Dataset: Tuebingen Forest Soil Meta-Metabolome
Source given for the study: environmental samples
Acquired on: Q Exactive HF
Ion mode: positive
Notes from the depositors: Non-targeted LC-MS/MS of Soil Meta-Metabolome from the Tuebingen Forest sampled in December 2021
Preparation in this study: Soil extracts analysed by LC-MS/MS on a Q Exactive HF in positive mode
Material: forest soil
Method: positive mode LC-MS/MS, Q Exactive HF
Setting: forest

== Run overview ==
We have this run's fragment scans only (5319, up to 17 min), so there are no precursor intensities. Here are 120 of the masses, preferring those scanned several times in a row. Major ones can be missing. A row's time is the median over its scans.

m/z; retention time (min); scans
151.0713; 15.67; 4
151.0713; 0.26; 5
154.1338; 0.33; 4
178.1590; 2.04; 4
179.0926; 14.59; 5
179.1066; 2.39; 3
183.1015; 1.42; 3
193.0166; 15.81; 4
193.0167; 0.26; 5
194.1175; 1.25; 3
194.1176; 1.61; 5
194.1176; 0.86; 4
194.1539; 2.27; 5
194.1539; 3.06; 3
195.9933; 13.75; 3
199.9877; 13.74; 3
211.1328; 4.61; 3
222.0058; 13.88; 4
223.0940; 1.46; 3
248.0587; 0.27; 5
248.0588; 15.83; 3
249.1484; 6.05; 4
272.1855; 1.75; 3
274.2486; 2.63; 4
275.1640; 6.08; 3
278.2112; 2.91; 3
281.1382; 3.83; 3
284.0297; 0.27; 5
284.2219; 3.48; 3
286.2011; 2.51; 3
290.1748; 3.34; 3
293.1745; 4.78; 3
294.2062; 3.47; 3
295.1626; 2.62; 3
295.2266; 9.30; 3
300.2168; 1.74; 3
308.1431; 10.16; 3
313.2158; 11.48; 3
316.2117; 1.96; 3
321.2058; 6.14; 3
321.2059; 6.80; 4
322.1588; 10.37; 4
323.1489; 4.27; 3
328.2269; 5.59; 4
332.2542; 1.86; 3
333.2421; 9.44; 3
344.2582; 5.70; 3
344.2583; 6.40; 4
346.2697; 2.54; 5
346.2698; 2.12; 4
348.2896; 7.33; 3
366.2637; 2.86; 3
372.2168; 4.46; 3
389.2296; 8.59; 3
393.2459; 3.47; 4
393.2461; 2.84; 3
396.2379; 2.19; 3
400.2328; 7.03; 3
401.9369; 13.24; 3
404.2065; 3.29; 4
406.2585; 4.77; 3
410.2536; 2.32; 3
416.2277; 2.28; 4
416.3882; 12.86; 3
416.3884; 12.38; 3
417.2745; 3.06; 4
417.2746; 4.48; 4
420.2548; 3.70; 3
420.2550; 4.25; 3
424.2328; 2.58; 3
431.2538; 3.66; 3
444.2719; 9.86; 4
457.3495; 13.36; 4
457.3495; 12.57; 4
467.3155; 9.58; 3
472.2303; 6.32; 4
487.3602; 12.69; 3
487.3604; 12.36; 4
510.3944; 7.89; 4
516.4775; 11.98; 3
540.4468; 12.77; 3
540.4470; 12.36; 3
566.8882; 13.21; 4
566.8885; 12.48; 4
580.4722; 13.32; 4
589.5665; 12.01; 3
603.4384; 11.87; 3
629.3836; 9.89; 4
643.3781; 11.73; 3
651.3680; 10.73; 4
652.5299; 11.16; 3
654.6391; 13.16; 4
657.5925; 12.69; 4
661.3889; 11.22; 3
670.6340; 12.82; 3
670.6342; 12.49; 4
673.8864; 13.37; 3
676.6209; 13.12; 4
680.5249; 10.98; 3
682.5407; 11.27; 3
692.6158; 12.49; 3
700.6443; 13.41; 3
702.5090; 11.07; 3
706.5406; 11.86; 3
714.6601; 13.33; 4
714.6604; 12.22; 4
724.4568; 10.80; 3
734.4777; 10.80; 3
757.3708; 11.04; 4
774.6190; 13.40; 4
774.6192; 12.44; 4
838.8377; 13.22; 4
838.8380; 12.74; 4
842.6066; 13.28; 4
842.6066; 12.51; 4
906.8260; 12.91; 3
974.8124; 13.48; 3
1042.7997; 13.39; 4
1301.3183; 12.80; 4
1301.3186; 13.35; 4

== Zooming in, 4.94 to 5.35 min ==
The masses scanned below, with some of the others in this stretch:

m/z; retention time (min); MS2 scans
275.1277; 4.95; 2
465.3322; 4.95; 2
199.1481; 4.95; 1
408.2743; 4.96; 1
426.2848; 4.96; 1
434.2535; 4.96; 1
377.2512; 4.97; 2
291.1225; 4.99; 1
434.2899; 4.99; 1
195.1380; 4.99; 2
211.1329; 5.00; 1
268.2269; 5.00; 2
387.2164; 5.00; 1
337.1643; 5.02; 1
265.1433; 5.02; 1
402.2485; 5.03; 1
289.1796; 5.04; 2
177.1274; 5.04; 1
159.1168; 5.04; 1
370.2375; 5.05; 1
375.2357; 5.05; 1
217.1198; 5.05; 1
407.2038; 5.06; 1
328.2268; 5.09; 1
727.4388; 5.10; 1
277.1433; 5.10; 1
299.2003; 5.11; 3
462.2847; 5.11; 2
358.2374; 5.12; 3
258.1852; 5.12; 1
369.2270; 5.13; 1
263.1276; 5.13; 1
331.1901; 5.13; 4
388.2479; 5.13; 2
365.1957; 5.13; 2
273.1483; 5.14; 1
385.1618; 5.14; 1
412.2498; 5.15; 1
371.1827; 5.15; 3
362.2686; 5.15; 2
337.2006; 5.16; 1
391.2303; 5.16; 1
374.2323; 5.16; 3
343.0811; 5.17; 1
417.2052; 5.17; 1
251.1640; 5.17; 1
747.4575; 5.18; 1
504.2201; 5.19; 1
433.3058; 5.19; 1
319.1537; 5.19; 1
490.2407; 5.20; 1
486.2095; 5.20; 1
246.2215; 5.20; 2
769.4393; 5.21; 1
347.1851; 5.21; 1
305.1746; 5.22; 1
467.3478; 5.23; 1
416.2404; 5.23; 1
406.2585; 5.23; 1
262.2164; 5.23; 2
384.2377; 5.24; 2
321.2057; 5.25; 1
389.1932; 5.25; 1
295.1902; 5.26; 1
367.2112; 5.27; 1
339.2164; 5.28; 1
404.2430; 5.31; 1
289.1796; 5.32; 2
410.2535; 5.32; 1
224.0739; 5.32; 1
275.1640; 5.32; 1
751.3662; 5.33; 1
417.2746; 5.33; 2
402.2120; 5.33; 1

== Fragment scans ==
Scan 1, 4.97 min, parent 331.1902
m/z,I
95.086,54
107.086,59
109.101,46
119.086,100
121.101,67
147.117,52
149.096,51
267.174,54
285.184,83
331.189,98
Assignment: Assigned product ions: 285.184 C19H25O2+, 267.174 C19H23O+, 119.086 C9H11+, 107.086 C8H11+. Ion formula C20H27O4+; adduct and structure open. Estimated probability 1.00.

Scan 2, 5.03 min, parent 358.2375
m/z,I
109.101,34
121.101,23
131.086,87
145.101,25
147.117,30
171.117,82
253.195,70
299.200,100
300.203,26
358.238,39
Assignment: Assigned ions: 299.200 C20H27O2+, 171.117 C13H15+. Level 3: related to the [M+CH3CN+H]+ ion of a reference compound, C=CC1(C)C=C2C(O)CC3C(C)(C(=O)O)CCCC3(C)C2CC1, with -H2 (-2.0157 Da). Formula C20H28O3, [M+CH3CN+H]+. The scaffold is a hypothesis.

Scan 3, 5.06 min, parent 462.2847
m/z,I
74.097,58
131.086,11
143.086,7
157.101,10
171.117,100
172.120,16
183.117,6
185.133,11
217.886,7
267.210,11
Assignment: Assigned ions: 267.210 C20H27+, 171.117 C13H15+. Ion formula C26H40NO6+; adduct and structure open. Estimated probability 0.99.

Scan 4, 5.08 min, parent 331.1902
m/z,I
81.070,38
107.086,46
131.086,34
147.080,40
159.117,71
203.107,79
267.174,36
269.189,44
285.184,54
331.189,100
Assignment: Assigned ions: 203.107 C13H15O2+, 107.086 C8H11+. Ion formula C20H27O4+; adduct and structure open. Estimated probability 0.99.

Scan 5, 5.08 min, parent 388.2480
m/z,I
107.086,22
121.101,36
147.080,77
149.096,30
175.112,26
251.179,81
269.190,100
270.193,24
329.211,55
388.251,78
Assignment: Tentative composition C23H34NO4+. Estimated probability 0.82.

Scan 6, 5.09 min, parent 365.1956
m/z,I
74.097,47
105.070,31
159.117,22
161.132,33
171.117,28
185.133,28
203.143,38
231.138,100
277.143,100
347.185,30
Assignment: Fragments: 347.185 C20H27O5+, 277.143 C16H21O4+, 231.138 C15H19O2+, 203.143 C14H19O+, 161.132 C12H17+, 105.070 C8H9+. Ion C20H29O6+, likely [M+H]+ of C20H28O6; structure open. Estimated probability 0.92.

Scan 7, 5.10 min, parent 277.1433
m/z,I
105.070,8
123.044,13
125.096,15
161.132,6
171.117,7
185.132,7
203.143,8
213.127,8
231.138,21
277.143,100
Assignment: Assigned product ions: 231.138 C15H19O2+, 125.096 C8H13O+, 123.044 C7H7O2+. Ion formula C16H21O4+; adduct and structure open. Estimated probability 0.99.

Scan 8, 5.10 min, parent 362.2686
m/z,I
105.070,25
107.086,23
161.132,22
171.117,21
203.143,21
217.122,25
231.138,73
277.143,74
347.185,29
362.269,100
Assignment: Fragment formulas: 231.138 C15H19O2+, 217.122 C14H17O2+, 105.070 C8H9+. Tentative composition C22H36NO3+. Estimated probability 0.84.

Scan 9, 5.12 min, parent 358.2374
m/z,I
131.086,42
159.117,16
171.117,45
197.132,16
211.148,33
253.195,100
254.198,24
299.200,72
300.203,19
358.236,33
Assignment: Fragments: 299.200 C20H27O2+, 253.195 C19H25+, 211.148 C16H19+, 197.132 C15H17+, 171.117 C13H15+. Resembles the [M+CH3CN+H]+ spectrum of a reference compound (C=CC1(C)C=C2C(O)CC3C(C)(C(=O)O)CCCC3(C)C2CC1, m/z 360.2533); the precursor differs by -H2. That gives C20H28O3 ([M+CH3CN+H]+). Most simply two fewer hydrogens (one more ring or double bond), position undetermined. The link is tentative.

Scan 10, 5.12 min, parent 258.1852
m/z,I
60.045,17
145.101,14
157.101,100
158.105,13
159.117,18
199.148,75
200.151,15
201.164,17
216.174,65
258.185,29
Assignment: Peaks explained: 216.174 C15H22N+, 201.164 C15H21+, 199.148 C15H19+, 157.101 C12H13+, 60.045 C2H6NO+. Ion formula C17H24NO+; adduct and structure open. Estimated probability 0.93.

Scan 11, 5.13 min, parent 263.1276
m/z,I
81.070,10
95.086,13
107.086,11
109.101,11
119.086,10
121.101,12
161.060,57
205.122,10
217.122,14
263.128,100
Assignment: Assigned product ions: 217.122 C14H17O2+, 161.060 C10H9O2+. Ion formula C15H19O4+; adduct and structure open. Estimated probability 1.00.

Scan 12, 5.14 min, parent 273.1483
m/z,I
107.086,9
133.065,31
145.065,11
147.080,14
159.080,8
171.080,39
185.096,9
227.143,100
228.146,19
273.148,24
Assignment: Precursor loses CH2O2 to 227.143. Fragments: 227.143 C16H19O+, 171.080 C12H11O+, 147.080 C10H11O+, 133.065 C9H9O+. Ion C17H21O3+, likely [M+H]+ of C17H20O3; structure open. Estimated probability 0.84.
Candidates for C17H20O3 [M+H]+, with the chance of each: CC1(C(=O)O)CCCC2(C)c3ccccc3C(=O)CC12 (0.12); CC12CCC3c4ccc(O)cc4CCC3C1COC2=O (0.11); not listed (0.77)

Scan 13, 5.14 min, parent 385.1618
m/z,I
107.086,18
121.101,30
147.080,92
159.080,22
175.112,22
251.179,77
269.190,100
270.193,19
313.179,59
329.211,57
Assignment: Assigned product ions: 175.112 C12H15O+, 159.080 C11H11O+, 147.080 C10H11O+, 107.086 C8H11+. Tentative composition C20H26NaO6+. Estimated probability 0.61.

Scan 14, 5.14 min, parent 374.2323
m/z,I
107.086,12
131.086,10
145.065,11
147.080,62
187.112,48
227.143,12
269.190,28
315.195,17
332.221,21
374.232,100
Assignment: Assigned ions: 187.112 C13H15O+, 147.080 C10H11O+. Ion formula C22H32NO4+; adduct and structure open. Estimated probability 0.98.

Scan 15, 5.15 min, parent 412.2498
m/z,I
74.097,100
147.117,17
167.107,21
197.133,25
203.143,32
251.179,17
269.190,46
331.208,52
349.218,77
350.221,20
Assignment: Fragments with one fitting formula: 74.097 C4H12N+. No confident formula. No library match.

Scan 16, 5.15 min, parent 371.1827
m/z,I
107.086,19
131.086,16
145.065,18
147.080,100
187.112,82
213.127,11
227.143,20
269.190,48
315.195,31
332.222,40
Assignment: Ion formula C20H28NaO5+; adduct and structure open. A better scan would help confirm this. Estimated probability 0.93.

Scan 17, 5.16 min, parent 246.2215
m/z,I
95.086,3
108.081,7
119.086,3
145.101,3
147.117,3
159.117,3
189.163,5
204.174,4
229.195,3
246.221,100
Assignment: Precursor loses NH3 to 229.195, C3H6 to 204.174. Assigned ions: 204.174 C14H22N+, 189.163 C14H21+, 108.081 C7H10N+, 95.086 C7H11+. Ion C17H28N+, likely [M+H]+ of C17H27N; structure open. Estimated probability 0.73.

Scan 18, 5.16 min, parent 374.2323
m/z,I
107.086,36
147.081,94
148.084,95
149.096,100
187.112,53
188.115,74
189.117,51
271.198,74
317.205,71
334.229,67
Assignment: Assigned ions: 187.112 C13H15O+, 147.081 C10H11O+, 107.086 C8H11+. Tentative composition C22H32NO4+.

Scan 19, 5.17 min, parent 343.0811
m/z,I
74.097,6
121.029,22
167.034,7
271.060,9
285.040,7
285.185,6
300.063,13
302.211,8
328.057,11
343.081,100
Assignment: Peaks explained: 271.060 C15H11O5+, 121.029 C7H5O2+. Ion C18H15O7+, likely [M+H]+ of C18H14O7; structure open. Estimated probability 0.87.
Candidates for C18H14O7 [M+H]+, with the chance of each: COc1cc(O)c2c(=O)c3c(oc2c1)-c1cc(OC)c(O)cc1CO3 (0.07); COC1=CC(=O)C(c2cc(=O)c3c(OC)cc(OC)cc3o2)=CC1=O (0.05); not listed (0.88)

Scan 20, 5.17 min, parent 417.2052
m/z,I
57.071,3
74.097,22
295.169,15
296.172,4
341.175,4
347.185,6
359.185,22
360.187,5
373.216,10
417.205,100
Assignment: Precursor loses CO2 to 373.216. Fragments with one fitting formula: 74.097 C4H12N+. No confident formula. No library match.

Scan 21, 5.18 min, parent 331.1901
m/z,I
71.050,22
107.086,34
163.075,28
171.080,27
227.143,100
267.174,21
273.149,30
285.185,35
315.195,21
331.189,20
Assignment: Assigned ions: 285.185 C19H25O2+, 273.149 C17H21O3+, 227.143 C16H19O+, 107.086 C8H11+. Ion formula C20H27O4+; adduct and structure open. Estimated probability 1.00.

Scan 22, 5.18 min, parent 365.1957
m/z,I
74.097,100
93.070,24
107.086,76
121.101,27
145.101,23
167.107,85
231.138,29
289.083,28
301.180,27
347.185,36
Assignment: Precursor loses H2O to 347.185, CH2O2 + H2O to 301.180. Fragment formulas: 347.185 C20H27O5+, 167.107 C10H15O2+, 107.086 C8H11+. Ion C20H29O6+, likely [M+H]+ of C20H28O6; structure open. Estimated probability 0.75.

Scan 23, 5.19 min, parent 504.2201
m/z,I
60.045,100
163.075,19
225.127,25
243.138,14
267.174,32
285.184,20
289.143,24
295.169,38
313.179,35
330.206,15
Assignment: No confident formula. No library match.

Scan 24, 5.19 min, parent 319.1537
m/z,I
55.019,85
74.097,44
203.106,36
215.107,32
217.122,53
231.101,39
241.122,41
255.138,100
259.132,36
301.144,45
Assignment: Precursor loses H2O to 301.144, C2H4O2 to 259.132, CH2O2 + H2O to 255.138. Peaks explained: 301.144 C18H21O4+, 255.138 C17H19O2+, 217.122 C14H17O2+, 215.107 C14H15O2+, 203.106 C13H15O2+, 55.019 C3H3O+. Ion C18H23O5+, likely [M+H]+ of C18H22O5; structure open. Estimated probability 0.90.

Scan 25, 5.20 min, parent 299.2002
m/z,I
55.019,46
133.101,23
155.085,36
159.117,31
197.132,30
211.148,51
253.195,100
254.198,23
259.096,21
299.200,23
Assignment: Fragments: 253.195 C19H25+, 211.148 C16H19+, 197.132 C15H17+, 155.085 C12H11+, 55.019 C3H3O+. Ion formula C20H27O2+; adduct and structure open. Estimated probability 0.99.
Candidates, with the chance of each: CC(C)c1ccc2c(c1)C(O)CC1C(C)(C(=O)O)CCCC21C as [M+H-H2O]+ (0.27); CC(C)c1ccc2c(c1)CC1OC(=O)C3(C)CCCC2(C)C13 as [M+H]+ (0.11); CC(C)c1ccc2c(c1)CC=C1C(C)(C(=O)O)CCCC12C as [M+H]+ (0.05); not listed (0.57)

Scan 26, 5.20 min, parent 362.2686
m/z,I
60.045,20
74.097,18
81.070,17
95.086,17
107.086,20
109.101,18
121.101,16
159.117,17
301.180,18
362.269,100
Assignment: Fragment formulas: 109.101 C8H13+, 107.086 C8H11+, 74.097 C4H12N+, 60.045 C2H6NO+. Ion formula C22H36NO3+; adduct and structure open. Estimated probability 1.00.

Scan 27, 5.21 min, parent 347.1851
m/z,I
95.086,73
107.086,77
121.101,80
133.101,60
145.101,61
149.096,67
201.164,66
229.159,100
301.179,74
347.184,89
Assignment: Assigned product ions: 301.179 C19H25O3+, 229.159 C16H21O+, 201.164 C15H21+, 107.086 C8H11+, 95.086 C7H11+. Ion formula C20H27O5+; adduct and structure open. Estimated probability 0.99.

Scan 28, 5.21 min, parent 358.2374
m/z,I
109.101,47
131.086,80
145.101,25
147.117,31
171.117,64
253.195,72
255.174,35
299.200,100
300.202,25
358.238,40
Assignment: Level 3: related to the [M+CH3CN+H]+ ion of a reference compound, C=CC1(C)C=C2C(O)CC3C(C)(C(=O)O)CCCC3(C)C2CC1, with -H2 (-2.0157 Da). Likely C20H28O3, observed as [M+CH3CN+H]+. The scaffold is a hypothesis.

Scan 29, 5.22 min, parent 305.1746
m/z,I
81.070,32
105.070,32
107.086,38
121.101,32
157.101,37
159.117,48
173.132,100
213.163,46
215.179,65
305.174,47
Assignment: Assigned product ions: 215.179 C16H23+, 213.163 C16H21+, 107.086 C8H11+. Ion formula C18H25O4+; adduct and structure open. Estimated probability 1.00.

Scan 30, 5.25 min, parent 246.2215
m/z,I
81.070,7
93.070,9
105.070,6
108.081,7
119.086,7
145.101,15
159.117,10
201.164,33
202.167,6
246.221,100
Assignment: Fragment formulas: 201.164 C15H21+, 93.070 C7H9+, 81.070 C6H9+. Ion formula C17H28N+; adduct and structure open. Estimated probability 0.96.

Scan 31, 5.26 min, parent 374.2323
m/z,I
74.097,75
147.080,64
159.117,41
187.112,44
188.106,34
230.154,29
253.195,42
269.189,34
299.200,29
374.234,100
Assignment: Precursor loses C2H5NO2 to 299.200. Fragment formulas: 253.195 C19H25+, 187.112 C13H15O+, 147.080 C10H11O+, 74.097 C4H12N+. Ion C22H32NO4+, likely [M+H]+ of C22H31NO4; structure open. Estimated probability 0.76.

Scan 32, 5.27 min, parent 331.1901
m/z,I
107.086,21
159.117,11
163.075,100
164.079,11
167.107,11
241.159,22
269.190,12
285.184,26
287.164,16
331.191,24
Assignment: Fragment formulas: 285.184 C19H25O2+, 163.075 C10H11O2+. Ion formula C20H27O4+; adduct and structure open. Estimated probability 0.99.

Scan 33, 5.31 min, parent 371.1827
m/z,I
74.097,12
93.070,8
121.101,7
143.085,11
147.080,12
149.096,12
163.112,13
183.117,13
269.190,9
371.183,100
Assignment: Assigned ions: 183.117 C14H15+, 163.112 C11H15O+, 147.080 C10H11O+, 143.085 C11H11+. Ion C20H28NaO5+, likely [M+Na]+ of C20H28O5; structure open. Estimated probability 0.92.

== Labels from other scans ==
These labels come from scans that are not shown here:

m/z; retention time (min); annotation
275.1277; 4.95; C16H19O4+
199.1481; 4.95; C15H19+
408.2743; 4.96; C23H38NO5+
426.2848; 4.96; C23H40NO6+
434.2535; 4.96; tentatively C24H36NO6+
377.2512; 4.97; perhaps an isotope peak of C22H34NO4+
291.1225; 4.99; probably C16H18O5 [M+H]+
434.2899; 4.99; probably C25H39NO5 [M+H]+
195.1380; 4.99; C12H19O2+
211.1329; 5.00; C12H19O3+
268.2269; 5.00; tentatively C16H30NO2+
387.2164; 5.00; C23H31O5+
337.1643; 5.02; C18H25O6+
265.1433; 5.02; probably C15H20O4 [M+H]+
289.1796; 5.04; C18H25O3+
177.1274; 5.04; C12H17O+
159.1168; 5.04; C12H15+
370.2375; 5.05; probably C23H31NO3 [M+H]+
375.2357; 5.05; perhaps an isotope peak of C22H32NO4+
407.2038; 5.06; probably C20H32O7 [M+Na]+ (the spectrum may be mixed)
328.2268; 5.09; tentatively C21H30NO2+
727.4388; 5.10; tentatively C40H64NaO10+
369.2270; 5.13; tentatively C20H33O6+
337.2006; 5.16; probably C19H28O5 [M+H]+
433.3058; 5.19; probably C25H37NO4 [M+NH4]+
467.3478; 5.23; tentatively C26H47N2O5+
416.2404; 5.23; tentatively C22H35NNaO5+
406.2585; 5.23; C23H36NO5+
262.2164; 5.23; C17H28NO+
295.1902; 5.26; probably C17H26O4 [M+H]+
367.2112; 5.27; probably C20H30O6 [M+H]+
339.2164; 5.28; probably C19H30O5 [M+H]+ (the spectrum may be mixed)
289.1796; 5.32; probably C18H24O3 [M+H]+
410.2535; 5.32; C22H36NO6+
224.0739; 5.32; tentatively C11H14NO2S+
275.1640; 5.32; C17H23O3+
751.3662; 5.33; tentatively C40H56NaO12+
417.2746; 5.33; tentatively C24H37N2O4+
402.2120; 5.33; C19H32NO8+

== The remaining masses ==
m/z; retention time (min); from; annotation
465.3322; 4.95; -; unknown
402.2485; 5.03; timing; probably [M+NH4]+ of the molecule that gives 407.2038 (C20H32O7)
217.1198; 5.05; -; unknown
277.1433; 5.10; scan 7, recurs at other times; C16H21O4+ (perhaps background, or a peak's tail)
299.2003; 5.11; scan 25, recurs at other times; C20H27O2+ (perhaps background, or a peak's tail)
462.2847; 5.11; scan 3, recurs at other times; C26H40NO6+ (perhaps background, or a peak's tail)
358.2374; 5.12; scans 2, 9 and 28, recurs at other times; probably C20H28O3 [M+CH3CN+H]+ (perhaps background, or a peak's tail)
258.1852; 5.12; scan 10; C17H24NO+
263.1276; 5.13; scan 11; C15H19O4+
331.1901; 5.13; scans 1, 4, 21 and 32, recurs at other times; C20H27O4+ (perhaps background, or a peak's tail)
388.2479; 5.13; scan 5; tentatively C23H34NO4+
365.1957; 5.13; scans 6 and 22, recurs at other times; probably C20H28O6 [M+H]+ (perhaps background, or a peak's tail)
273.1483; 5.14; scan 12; probably C17H20O3 [M+H]+
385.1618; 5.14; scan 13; tentatively C20H26NaO6+
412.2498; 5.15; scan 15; unknown
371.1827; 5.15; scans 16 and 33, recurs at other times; probably C20H28O5 [M+Na]+ (perhaps background, or a peak's tail)
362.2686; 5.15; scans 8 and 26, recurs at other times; tentatively C22H36NO3+ (perhaps background, or a peak's tail)
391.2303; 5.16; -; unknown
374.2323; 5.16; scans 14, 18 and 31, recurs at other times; probably C22H31NO4 [M+H]+ (perhaps background, or a peak's tail)
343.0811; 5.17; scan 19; probably C18H14O7 [M+H]+
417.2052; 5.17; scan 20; unknown
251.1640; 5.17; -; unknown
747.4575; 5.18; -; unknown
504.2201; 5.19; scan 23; unknown
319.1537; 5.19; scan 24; probably C18H22O5 [M+H]+
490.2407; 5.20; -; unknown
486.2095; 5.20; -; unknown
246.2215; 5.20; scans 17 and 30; probably C17H27N [M+H]+
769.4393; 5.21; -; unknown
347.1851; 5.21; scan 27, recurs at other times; C20H27O5+ (perhaps background, or a peak's tail)
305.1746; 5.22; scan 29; C18H25O4+
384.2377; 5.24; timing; probably [M+NH4]+ of the molecule that gives 367.2112 (C20H30O6)
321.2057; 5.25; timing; probably [M+H-H2O]+ of the molecule that gives 339.2164 (C19H30O5)
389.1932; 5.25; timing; probably [M+Na]+ of the molecule that gives 367.2112 (C20H30O6)
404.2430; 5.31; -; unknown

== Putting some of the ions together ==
- At 5.06 min, 2 masses probably come from one molecule, C20H32O7: 407.2038 [M+Na]+ and 402.2485 [M+NH4]+.
- At 5.27 min, 3 masses probably come from one molecule, C20H30O6: 367.2112 [M+H]+, 389.1932 [M+Na]+ and 384.2377 [M+NH4]+.
- At 5.28 min, 2 masses probably come from one molecule, C19H30O5: 339.2164 [M+H]+ and 321.2057 [M+H-H2O]+.